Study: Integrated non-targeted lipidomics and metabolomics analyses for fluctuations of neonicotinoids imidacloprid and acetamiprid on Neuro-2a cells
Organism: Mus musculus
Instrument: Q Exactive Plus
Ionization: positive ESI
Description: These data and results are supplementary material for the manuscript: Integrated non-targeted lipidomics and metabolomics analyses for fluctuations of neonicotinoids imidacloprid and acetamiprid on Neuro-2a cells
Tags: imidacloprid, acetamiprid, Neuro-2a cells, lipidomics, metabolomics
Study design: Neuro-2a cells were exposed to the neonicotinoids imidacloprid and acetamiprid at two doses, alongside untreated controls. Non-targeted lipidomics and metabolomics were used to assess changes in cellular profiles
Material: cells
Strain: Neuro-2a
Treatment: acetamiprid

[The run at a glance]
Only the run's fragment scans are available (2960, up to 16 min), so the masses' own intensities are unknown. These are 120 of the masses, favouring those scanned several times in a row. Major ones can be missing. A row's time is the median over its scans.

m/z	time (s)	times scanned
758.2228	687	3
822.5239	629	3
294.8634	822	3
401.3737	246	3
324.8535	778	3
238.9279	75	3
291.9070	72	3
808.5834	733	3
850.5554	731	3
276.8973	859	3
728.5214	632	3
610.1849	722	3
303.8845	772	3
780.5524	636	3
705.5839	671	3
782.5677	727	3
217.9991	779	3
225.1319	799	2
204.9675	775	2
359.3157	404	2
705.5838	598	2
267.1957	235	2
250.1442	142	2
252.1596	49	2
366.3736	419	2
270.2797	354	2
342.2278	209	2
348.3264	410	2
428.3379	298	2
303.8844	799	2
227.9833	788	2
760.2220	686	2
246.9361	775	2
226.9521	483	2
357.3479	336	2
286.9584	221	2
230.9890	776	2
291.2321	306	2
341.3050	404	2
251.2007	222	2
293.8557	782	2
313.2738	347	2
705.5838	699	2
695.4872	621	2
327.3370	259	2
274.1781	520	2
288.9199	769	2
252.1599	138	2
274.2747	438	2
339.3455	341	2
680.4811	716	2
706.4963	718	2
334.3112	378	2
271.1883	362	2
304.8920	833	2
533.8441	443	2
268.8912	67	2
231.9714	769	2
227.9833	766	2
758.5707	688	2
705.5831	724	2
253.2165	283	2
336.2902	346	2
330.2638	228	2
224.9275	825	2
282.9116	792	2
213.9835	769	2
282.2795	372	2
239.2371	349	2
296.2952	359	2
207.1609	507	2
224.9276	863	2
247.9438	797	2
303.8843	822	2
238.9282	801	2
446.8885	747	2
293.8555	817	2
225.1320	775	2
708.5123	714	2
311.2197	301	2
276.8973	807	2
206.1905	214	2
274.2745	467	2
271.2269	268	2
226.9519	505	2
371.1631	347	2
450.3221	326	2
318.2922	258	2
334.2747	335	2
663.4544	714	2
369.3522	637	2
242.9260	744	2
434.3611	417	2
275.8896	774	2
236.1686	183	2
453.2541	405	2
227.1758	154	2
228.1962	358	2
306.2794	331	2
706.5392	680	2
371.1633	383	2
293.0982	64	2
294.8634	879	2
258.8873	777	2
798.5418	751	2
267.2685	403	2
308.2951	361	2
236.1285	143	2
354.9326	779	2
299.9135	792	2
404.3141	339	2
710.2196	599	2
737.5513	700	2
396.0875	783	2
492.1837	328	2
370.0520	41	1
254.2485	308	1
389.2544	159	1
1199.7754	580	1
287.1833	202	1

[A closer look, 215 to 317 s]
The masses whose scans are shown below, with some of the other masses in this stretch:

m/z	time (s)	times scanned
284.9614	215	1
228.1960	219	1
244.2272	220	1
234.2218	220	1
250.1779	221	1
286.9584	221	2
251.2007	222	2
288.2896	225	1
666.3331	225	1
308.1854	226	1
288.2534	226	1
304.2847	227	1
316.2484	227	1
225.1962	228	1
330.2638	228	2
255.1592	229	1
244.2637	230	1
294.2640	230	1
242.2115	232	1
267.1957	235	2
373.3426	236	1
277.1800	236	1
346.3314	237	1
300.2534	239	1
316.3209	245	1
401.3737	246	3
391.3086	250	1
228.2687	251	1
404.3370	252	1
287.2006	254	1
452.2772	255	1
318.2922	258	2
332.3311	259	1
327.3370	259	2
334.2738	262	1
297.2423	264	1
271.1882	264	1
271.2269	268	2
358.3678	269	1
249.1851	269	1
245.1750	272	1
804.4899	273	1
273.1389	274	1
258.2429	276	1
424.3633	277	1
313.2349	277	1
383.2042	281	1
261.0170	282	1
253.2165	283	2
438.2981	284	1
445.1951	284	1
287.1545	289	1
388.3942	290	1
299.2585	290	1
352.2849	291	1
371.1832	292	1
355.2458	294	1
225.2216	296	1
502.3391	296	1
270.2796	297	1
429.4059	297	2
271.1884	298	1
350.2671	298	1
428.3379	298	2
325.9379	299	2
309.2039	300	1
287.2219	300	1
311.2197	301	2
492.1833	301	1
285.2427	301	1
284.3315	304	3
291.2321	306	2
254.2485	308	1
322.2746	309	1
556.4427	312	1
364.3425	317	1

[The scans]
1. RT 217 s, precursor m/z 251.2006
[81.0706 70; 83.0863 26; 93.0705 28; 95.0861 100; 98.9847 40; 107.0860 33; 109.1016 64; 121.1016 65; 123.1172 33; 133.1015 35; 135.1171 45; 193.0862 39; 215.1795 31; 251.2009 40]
Composition C16H27O2+; not identified further. Estimated probability 1.00.
Peak formulas, by exact mass:
  251.2009 C16H27O2+ precursor
  215.1795 C16H23+ (2 H2O lost)
  135.1171 C10H15+
  133.1015 C10H13+
  123.1172 C9H15+
  121.1016 C9H13+
  109.1016 C8H13+
  107.0860 C8H11+
  95.0861 C7H11+
  93.0705 C7H9+
  83.0863 C6H11+
  81.0706 C6H9+

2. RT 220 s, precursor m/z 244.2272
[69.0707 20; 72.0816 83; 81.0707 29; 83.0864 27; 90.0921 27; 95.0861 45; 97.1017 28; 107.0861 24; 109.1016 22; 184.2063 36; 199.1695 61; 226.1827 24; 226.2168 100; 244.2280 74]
Composition C14H30NO2+; not identified further. Estimated probability 0.98.
Peak formulas, by exact mass:
  244.2280 C14H30NO2+ precursor
  226.2168 C14H28NO+ (H2O lost)
  199.1695 C12H23O2+ (C2H7N lost)
  184.2063 C12H26N+ (C2H4O2 lost)
  109.1016 C8H13+
  107.0861 C8H11+
  97.1017 C7H13+
  95.0861 C7H11+
  90.0921 C4H12NO+
  83.0864 C6H11+
  81.0707 C6H9+
  72.0816 C4H10N+
  69.0707 C5H9+

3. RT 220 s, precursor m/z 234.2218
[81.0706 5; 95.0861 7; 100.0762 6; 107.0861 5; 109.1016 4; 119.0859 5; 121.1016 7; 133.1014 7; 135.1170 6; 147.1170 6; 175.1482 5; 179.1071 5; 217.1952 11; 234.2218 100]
Composition C16H28N+; not identified further. Estimated probability 0.97.
Peak formulas, by exact mass:
  234.2218 C16H28N+ precursor
  217.1952 C16H25+ (NH3 lost)
  175.1482 C13H19+ (C3H9N lost)
  147.1170 C11H15+ (C5H13N lost)
  135.1170 C10H15+ (C6H13N lost)
  133.1014 C10H13+
  121.1016 C9H13+
  119.0859 C9H11+
  109.1016 C8H13+
  107.0861 C8H11+
  95.0861 C7H11+
  81.0706 C6H9+

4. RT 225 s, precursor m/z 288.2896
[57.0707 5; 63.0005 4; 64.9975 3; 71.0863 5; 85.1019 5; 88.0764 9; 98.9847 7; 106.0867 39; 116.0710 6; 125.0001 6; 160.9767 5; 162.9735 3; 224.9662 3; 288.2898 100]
Likely formula C17H37NO2 ([M+H]+, ion C17H38NO2+). Estimated probability 0.82.
Possible structures for C17H34O2 [M+NH4]+ (probability):
  Methyl hexadecanoate, CCCCCCCCCCCCCCCC(=O)OC (13%)
  FA 17:0, CCCCCCCCCCCCCCCCC(=O)O (5%)
  other (82%)
Peak formulas, by exact mass:
  288.2898 C17H38NO2+ precursor
  106.0867 C4H12NO2+
  88.0764 C4H10NO+
  85.1019 C6H13+
  71.0863 C5H11+
  57.0707 C4H9+

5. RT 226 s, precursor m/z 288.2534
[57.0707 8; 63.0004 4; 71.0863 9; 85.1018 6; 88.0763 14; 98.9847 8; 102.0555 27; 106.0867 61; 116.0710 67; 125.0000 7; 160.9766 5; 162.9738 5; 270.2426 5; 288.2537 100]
Likely formula C16H33NO3 ([M+H]+, ion C16H34NO3+). Estimated probability 0.80.
Peak formulas, by exact mass:
  288.2537 C16H34NO3+ precursor
  270.2426 C16H32NO2+ (H2O lost)
  116.0710 C5H10NO2+
  106.0867 C4H12NO2+
  102.0555 C4H8NO2+
  88.0763 C4H10NO+
  85.1018 C6H13+
  71.0863 C5H11+
  57.0707 C4H9+

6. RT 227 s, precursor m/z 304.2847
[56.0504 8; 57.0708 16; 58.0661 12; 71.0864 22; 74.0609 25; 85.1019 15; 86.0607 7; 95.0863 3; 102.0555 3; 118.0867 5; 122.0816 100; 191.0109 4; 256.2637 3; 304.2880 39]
Likely formula C17H37NO3 ([M+H]+, ion C17H38NO3+). Estimated probability 0.79.
Possible structures for C17H37NO3 [M+H]+ (probability):
  N,N-bis(2-hydroxyethyl)tridecan-1-amine oxide, CCCCCCCCCCCCC[N+]([O-])(CCO)CCO (51%)
  CCCCCCCCCCCC(C)[N+]([O-])(CCO)CCO (in silico) (3%)
  other (46%)
Peak formulas, by exact mass:
  304.2880 C17H38NO3+ precursor
  122.0816 C4H12NO3+
  118.0867 C5H12NO2+
  86.0607 C4H8NO+
  85.1019 C6H13+
  74.0609 C3H8NO+
  71.0864 C5H11+
  58.0661 C3H8N+
  57.0708 C4H9+
  56.0504 C3H6N+

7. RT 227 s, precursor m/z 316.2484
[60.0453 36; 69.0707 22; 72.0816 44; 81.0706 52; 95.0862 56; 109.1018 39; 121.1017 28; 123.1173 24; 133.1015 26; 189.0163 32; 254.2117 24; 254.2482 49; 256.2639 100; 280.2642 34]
Best ion formula, uncertain: C17H34NO4+. Estimated probability 0.80.
Peak formulas, by exact mass:
  254.2482 C16H32NO+ (CH2O3 lost)
  254.2117 C15H28NO2+ (C2H6O2 lost)
  133.1015 C10H13+
  123.1173 C9H15+
  121.1017 C9H13+
  109.1018 C8H13+
  95.0862 C7H11+
  81.0706 C6H9+
  72.0816 C4H10N+
  69.0707 C5H9+
  60.0453 C2H6NO+

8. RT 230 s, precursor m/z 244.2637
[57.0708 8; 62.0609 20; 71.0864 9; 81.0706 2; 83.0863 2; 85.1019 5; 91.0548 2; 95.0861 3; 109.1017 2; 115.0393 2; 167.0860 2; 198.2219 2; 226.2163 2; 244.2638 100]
Likely formula C15H33NO ([M+H]+, ion C15H34NO+). Estimated probability 0.91.
Possible structures for C15H33NO [M+H]+ (probability):
  2-(tridecan-2-ylamino)ethanol, CCCCCCCCCCCC(C)NCCO (45%)
  1-(tridecan-2-ylamino)ethanol, CCCCCCCCCCCC(C)NC(C)O (24%)
  other (31%)
Peak formulas, by exact mass:
  244.2638 C15H34NO+ precursor
  198.2219 C13H28N+ (C2H6O lost)
  109.1017 C8H13+
  95.0861 C7H11+
  85.1019 C6H13+
  83.0863 C6H11+
  81.0706 C6H9+
  71.0864 C5H11+
  62.0609 C2H8NO+
  57.0708 C4H9+

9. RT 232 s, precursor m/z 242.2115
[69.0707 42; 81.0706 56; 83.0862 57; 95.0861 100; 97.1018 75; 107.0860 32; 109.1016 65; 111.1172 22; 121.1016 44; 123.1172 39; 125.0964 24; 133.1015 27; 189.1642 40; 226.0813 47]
Composition C14H28NO2+; not identified further. Estimated probability 0.99.
Peak formulas, by exact mass:
  189.1642 C14H21+ (2 H2O + NH3 lost)
  133.1015 C10H13+
  125.0964 C8H13O+
  123.1172 C9H15+
  121.1016 C9H13+
  111.1172 C8H15+
  109.1016 C8H13+
  107.0860 C8H11+
  97.1018 C7H13+
  95.0861 C7H11+
  83.0862 C6H11+
  81.0706 C6H9+
  69.0707 C5H9+

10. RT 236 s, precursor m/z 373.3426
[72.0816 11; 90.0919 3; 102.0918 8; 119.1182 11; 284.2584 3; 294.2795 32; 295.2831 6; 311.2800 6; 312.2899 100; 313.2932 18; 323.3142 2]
Formula only (level 4): C21H44N2O3, [M+H]+.
Peak formulas, by exact mass:
  312.2899 C19H38NO2+ (C2H7NO lost)
  294.2795 C19H36NO+
  119.1182 C5H15N2O+
  102.0918 C5H12NO+
  72.0816 C4H10N+

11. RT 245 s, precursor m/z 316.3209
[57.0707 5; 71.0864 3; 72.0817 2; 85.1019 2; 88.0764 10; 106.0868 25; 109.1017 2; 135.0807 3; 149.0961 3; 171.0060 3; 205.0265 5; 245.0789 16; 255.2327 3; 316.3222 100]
Likely formula C19H41NO2 ([M+H]+, ion C19H42NO2+). Estimated probability 0.80.
Possible structures (probability):
  2-[2-hydroxyethyl(pentadecyl)amino]ethanol, CCCCCCCCCCCCCCCN(CCO)CCO as [M+H]+ (32%)
  FA 19:0, CCCCCCCCCCCCCCCCCCC(=O)O as [M+NH4]+ (20%)
  Methyl stearate, CCCCCCCCCCCCCCCCCC(=O)OC as [M+NH4]+ (7%)
  other (41%)
Peak formulas, by exact mass:
  316.3222 C19H42NO2+ precursor
  109.1017 C8H13+
  106.0868 C4H12NO2+
  88.0764 C4H10NO+
  85.1019 C6H13+
  72.0817 C4H10N+
  71.0864 C5H11+
  57.0707 C4H9+

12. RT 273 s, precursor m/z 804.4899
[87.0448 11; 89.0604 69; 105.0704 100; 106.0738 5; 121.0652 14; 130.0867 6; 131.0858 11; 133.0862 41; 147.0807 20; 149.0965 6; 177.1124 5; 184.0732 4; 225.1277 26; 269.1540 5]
Likely formula C44H66O12 ([M+NH4]+, ion C44H70NO12+). Estimated probability 0.72.
Peak formulas, by exact mass:
  269.1540 C18H21O2+
  225.1277 C16H17O+
  149.0965 C10H13O+
  147.0807 C10H11O+
  131.0858 C10H11+
  121.0652 C8H9O+
  105.0704 C8H9+
  87.0448 C4H7O2+

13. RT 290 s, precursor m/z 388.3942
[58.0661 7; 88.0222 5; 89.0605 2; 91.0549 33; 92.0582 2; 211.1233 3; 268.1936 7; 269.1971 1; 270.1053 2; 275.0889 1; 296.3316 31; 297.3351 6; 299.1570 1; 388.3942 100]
[M]+ of C27H50N: N-Benzyldimethylstearyl ammonium, CCCCCCCCCCCCCCCCCC[N+](C)(C)Cc1ccccc1, or an isomer much like it. Estimated probability 0.90. Likely class: Benzene and substituted derivatives. A better scan would help confirm this.
Peak formulas, by exact mass:
  388.3942 C27H50N+ precursor
  296.3316 C20H42N+ (C7H8 lost)
  91.0549 C7H7+
  58.0661 C3H8N+

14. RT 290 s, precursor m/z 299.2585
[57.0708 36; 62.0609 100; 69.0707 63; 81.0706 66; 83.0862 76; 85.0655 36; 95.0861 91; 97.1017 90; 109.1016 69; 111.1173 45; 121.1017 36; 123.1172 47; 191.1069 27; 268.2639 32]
Likely formula C18H34O3 ([M+H]+, ion C18H35O3+). Estimated probability 0.78. Likely class: Fatty Acyls.
Possible structures for C18H34O3 [M+H]+ (probability):
  9-Oxooctadecanoic acid, CCCCCCCCCC(=O)CCCCCCCC(=O)O (46%)
  10-Oxooctadecanoic acid, CCCCCCCCC(=O)CCCCCCCCC(=O)O (5%)
  FA 18:1+1O, CCCCCCCCC1OC1CCCCCCCC(=O)O (4%)
  other (45%)
Peak formulas, by exact mass:
  123.1172 C9H15+
  121.1017 C9H13+
  111.1173 C8H15+
  109.1016 C8H13+
  97.1017 C7H13+
  95.0861 C7H11+
  85.0655 C5H9O+
  83.0862 C6H11+
  81.0706 C6H9+
  69.0707 C5H9+
  57.0708 C4H9+

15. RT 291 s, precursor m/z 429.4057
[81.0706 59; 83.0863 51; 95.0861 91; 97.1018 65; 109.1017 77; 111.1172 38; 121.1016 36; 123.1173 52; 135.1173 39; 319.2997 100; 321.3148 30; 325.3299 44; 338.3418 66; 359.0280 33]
Tentative formulas, best first: C25H53N2O3+, score 0.57. Top candidate: [M+H]+ of C25H52N2O3. Under C25H53N2O3+: assigned ions: 338.3418 C22H44NO+, 319.2997 C22H39O+, 135.1173 C10H15+, 123.1173 C9H15+, 121.1016 C9H13+, 111.1172 C8H15+, 109.1017 C8H13+, 97.1018 C7H13+, 95.0861 C7H11+, 83.0863 C6H11+, 81.0706 C6H9+. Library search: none.

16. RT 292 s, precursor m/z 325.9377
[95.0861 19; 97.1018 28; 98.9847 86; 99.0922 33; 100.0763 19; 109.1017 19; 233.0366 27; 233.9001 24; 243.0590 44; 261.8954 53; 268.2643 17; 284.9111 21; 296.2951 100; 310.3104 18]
Reads as inorganic or metal-containing ion. A better scan would help confirm this. Estimated probability 0.78.

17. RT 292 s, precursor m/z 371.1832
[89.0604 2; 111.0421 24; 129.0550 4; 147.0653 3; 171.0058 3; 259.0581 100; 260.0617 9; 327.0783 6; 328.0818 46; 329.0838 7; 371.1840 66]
Best ion formula, uncertain: C20H28NaO5+. Estimated probability 0.66.
Peak formulas, by exact mass:
  371.1840 C20H28NaO5+ precursor
  259.0581 C12H12NaO5+
  129.0550 C6H9O3+
  111.0421 C4H8NaO2+

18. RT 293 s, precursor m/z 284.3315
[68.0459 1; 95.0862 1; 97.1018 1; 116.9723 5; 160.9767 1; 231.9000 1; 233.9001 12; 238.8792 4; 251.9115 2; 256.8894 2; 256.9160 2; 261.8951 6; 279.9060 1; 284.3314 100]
Reads as inorganic or metal-containing ion. Estimated probability 0.80.

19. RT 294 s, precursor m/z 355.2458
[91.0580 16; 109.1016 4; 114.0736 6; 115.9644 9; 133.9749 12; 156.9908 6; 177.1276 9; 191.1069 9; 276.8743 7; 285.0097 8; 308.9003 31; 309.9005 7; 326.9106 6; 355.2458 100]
Low-mass fragments fit 109.1016 C8H13+. No formula scored well. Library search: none.

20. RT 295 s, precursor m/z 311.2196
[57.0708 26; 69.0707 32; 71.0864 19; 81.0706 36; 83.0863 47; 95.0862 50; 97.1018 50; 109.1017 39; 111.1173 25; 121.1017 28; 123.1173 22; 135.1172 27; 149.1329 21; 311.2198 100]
Best ion formula, uncertain: C16H32NaO4+. Estimated probability 0.50.
Peak formulas, by exact mass:
  311.2198 C16H32NaO4+ precursor
  149.1329 C11H17+
  135.1172 C10H15+
  123.1173 C9H15+
  121.1017 C9H13+
  111.1173 C8H15+
  109.1017 C8H13+
  97.1018 C7H13+
  95.0862 C7H11+
  83.0863 C6H11+
  81.0706 C6H9+
  71.0864 C5H11+
  69.0707 C5H9+
  57.0708 C4H9+

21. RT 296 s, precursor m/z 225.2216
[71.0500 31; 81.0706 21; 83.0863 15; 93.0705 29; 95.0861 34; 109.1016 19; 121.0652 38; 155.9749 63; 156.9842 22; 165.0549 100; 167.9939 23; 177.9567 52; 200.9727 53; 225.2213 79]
Likely formula C15H28O ([M+H]+, ion C15H29O+).

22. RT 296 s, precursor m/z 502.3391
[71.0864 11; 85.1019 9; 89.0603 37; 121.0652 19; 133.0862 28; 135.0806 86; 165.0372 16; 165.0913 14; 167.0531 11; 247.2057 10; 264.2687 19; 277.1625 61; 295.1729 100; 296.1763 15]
Low-mass fragments fit 121.0652 C8H9O+, 89.0603 C4H9O2+, 85.1019 C6H13+, 71.0864 C5H11+. No formula scored well. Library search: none.

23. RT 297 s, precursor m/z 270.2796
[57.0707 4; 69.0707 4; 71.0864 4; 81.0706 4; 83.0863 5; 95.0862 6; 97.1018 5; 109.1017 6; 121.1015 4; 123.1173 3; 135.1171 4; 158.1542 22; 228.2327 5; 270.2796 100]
Likely formula C17H35NO ([M+H]+, ion C17H36NO+). Estimated probability 0.82.
Peak formulas, by exact mass:
  270.2796 C17H36NO+ precursor
  228.2327 C14H30NO+ (C3H6 lost)
  158.1542 C9H20NO+
  135.1171 C10H15+
  123.1173 C9H15+
  121.1015 C9H13+
  109.1017 C8H13+
  97.1018 C7H13+
  95.0862 C7H11+
  83.0863 C6H11+
  81.0706 C6H9+
  71.0864 C5H11+
  69.0707 C5H9+
  57.0707 C4H9+

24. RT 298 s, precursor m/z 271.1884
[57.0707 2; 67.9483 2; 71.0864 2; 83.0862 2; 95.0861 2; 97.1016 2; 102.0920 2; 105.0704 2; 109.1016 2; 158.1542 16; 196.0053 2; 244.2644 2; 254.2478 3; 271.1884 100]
Low-mass fragments fit 71.0864 C5H11+, 57.0707 C4H9+. No formula scored well. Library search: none.

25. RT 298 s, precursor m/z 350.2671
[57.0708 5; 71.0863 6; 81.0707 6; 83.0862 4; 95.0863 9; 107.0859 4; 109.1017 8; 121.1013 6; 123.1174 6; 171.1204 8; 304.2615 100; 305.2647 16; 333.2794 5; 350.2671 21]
Best ion formula, uncertain: C19H37NNaO3+. This ion alone may not settle the call. Estimated probability 0.70.
Peak formulas, by exact mass:
  350.2671 C19H37NNaO3+ precursor
  304.2615 C18H35NNaO+ (CH2O2 lost)
  123.1174 C9H15+
  121.1013 C9H13+
  109.1017 C8H13+
  107.0859 C8H11+
  95.0863 C7H11+
  83.0862 C6H11+
  81.0707 C6H9+
  71.0863 C5H11+
  57.0708 C4H9+

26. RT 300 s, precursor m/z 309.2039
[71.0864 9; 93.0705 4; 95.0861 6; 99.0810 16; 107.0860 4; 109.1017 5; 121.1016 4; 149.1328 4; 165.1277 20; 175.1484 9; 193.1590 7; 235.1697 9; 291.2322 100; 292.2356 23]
Composition C16H30NaO4+; not identified further. This ion alone may not settle the call. Much of the strong signal is not assigned to this ion.

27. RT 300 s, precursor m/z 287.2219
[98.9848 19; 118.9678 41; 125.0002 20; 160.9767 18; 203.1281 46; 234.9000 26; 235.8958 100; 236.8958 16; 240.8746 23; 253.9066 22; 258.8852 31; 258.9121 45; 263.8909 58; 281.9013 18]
Likely formula C16H30O4 ([M+H]+, ion C16H31O4+). Much of the strong signal is not assigned to this ion.

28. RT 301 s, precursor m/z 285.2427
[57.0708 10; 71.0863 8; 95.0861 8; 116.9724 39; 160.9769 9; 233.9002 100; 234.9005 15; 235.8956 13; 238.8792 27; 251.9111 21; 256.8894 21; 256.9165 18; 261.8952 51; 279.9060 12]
Best ion formula, uncertain: C17H33O3+. This ion alone may not settle the call.

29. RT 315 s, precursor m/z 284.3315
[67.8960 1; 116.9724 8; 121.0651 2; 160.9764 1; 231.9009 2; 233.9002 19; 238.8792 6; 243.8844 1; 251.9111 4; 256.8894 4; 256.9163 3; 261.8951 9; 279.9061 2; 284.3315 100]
Reads as inorganic or metal-containing ion. Estimated probability 0.80.

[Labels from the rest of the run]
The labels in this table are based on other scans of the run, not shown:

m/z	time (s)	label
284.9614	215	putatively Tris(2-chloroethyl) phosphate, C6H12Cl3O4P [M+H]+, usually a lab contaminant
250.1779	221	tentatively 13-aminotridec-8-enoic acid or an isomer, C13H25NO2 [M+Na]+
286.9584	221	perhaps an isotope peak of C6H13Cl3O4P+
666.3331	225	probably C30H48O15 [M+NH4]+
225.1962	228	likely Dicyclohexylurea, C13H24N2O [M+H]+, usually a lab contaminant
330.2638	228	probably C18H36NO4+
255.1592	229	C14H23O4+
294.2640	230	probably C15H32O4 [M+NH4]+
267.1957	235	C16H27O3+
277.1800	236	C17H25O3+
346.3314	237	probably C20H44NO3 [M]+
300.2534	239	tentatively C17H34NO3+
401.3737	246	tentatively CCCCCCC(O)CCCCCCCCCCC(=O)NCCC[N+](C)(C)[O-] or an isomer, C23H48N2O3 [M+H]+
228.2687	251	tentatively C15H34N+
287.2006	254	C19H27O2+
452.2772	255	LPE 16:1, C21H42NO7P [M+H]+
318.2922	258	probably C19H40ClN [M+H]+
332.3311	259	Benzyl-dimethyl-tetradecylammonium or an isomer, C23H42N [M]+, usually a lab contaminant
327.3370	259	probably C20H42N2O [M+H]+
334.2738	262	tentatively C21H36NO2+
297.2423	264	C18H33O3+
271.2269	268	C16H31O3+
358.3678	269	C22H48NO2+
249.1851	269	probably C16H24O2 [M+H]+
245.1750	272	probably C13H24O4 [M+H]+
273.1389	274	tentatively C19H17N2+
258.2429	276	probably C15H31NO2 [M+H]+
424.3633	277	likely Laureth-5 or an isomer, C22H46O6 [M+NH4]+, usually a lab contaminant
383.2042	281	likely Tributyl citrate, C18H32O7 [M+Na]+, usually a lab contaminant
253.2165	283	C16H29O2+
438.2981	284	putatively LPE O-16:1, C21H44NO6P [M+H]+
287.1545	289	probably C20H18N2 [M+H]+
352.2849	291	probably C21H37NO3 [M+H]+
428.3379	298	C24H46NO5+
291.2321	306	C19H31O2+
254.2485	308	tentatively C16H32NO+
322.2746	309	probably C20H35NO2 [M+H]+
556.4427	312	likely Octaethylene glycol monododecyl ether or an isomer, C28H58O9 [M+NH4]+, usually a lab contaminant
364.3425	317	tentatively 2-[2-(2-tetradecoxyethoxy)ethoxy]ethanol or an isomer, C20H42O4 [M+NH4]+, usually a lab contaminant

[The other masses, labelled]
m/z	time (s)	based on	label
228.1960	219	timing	probably [M+H]+ of the molecule that gives 250.1779 (tentatively 13-aminotridec-8-enoic acid or an isomer)
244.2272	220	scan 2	C14H30NO2+
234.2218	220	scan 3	C16H28N+
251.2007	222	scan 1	C16H27O2+
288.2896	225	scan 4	probably C17H37NO2 [M+H]+
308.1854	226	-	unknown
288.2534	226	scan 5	probably C16H33NO3 [M+H]+
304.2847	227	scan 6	probably C17H37NO3 [M+H]+
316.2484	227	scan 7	tentatively C17H34NO4+
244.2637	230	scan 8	probably C15H33NO [M+H]+
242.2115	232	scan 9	C14H28NO2+
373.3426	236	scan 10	probably C21H44N2O3 [M+H]+
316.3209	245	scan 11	probably C19H41NO2 [M+H]+
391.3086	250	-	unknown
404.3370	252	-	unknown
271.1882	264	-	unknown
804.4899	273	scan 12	probably C44H66O12 [M+NH4]+
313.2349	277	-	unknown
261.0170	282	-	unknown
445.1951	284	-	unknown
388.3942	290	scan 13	likely N-Benzyldimethylstearyl ammonium or an isomer, C27H50N [M]+, usually a lab contaminant
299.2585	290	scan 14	probably C18H34O3 [M+H]+
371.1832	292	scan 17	tentatively C20H28NaO5+
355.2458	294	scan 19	unknown
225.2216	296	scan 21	probably C15H28O [M+H]+
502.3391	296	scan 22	unknown
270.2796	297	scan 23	probably C17H35NO [M+H]+
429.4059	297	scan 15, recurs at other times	unknown (perhaps background, or a peak's tail)
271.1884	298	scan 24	unknown
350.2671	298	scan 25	tentatively C19H37NNaO3+
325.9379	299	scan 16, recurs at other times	probably an inorganic or metal-containing ion (perhaps background, or a peak's tail)
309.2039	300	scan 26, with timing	probably [M+Na]+ of the molecule that gives 287.2219 (C16H30O4)
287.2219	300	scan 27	probably C16H30O4 [M+H]+ (the spectrum may be mixed)
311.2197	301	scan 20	tentatively C16H32NaO4+
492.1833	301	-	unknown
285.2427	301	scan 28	tentatively C17H33O3+
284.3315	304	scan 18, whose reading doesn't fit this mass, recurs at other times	unknown (perhaps background, or a peak's tail)

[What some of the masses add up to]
- At 221 s, 2 masses probably come from one molecule, tentatively 13-aminotridec-8-enoic acid or an isomer (C13H25NO2): 250.1779 [M+Na]+ and 228.1960 [M+H]+.
- At 300 s, 2 masses probably come from one molecule, C16H30O4: 287.2219 [M+H]+ and 309.2039 [M+Na]+.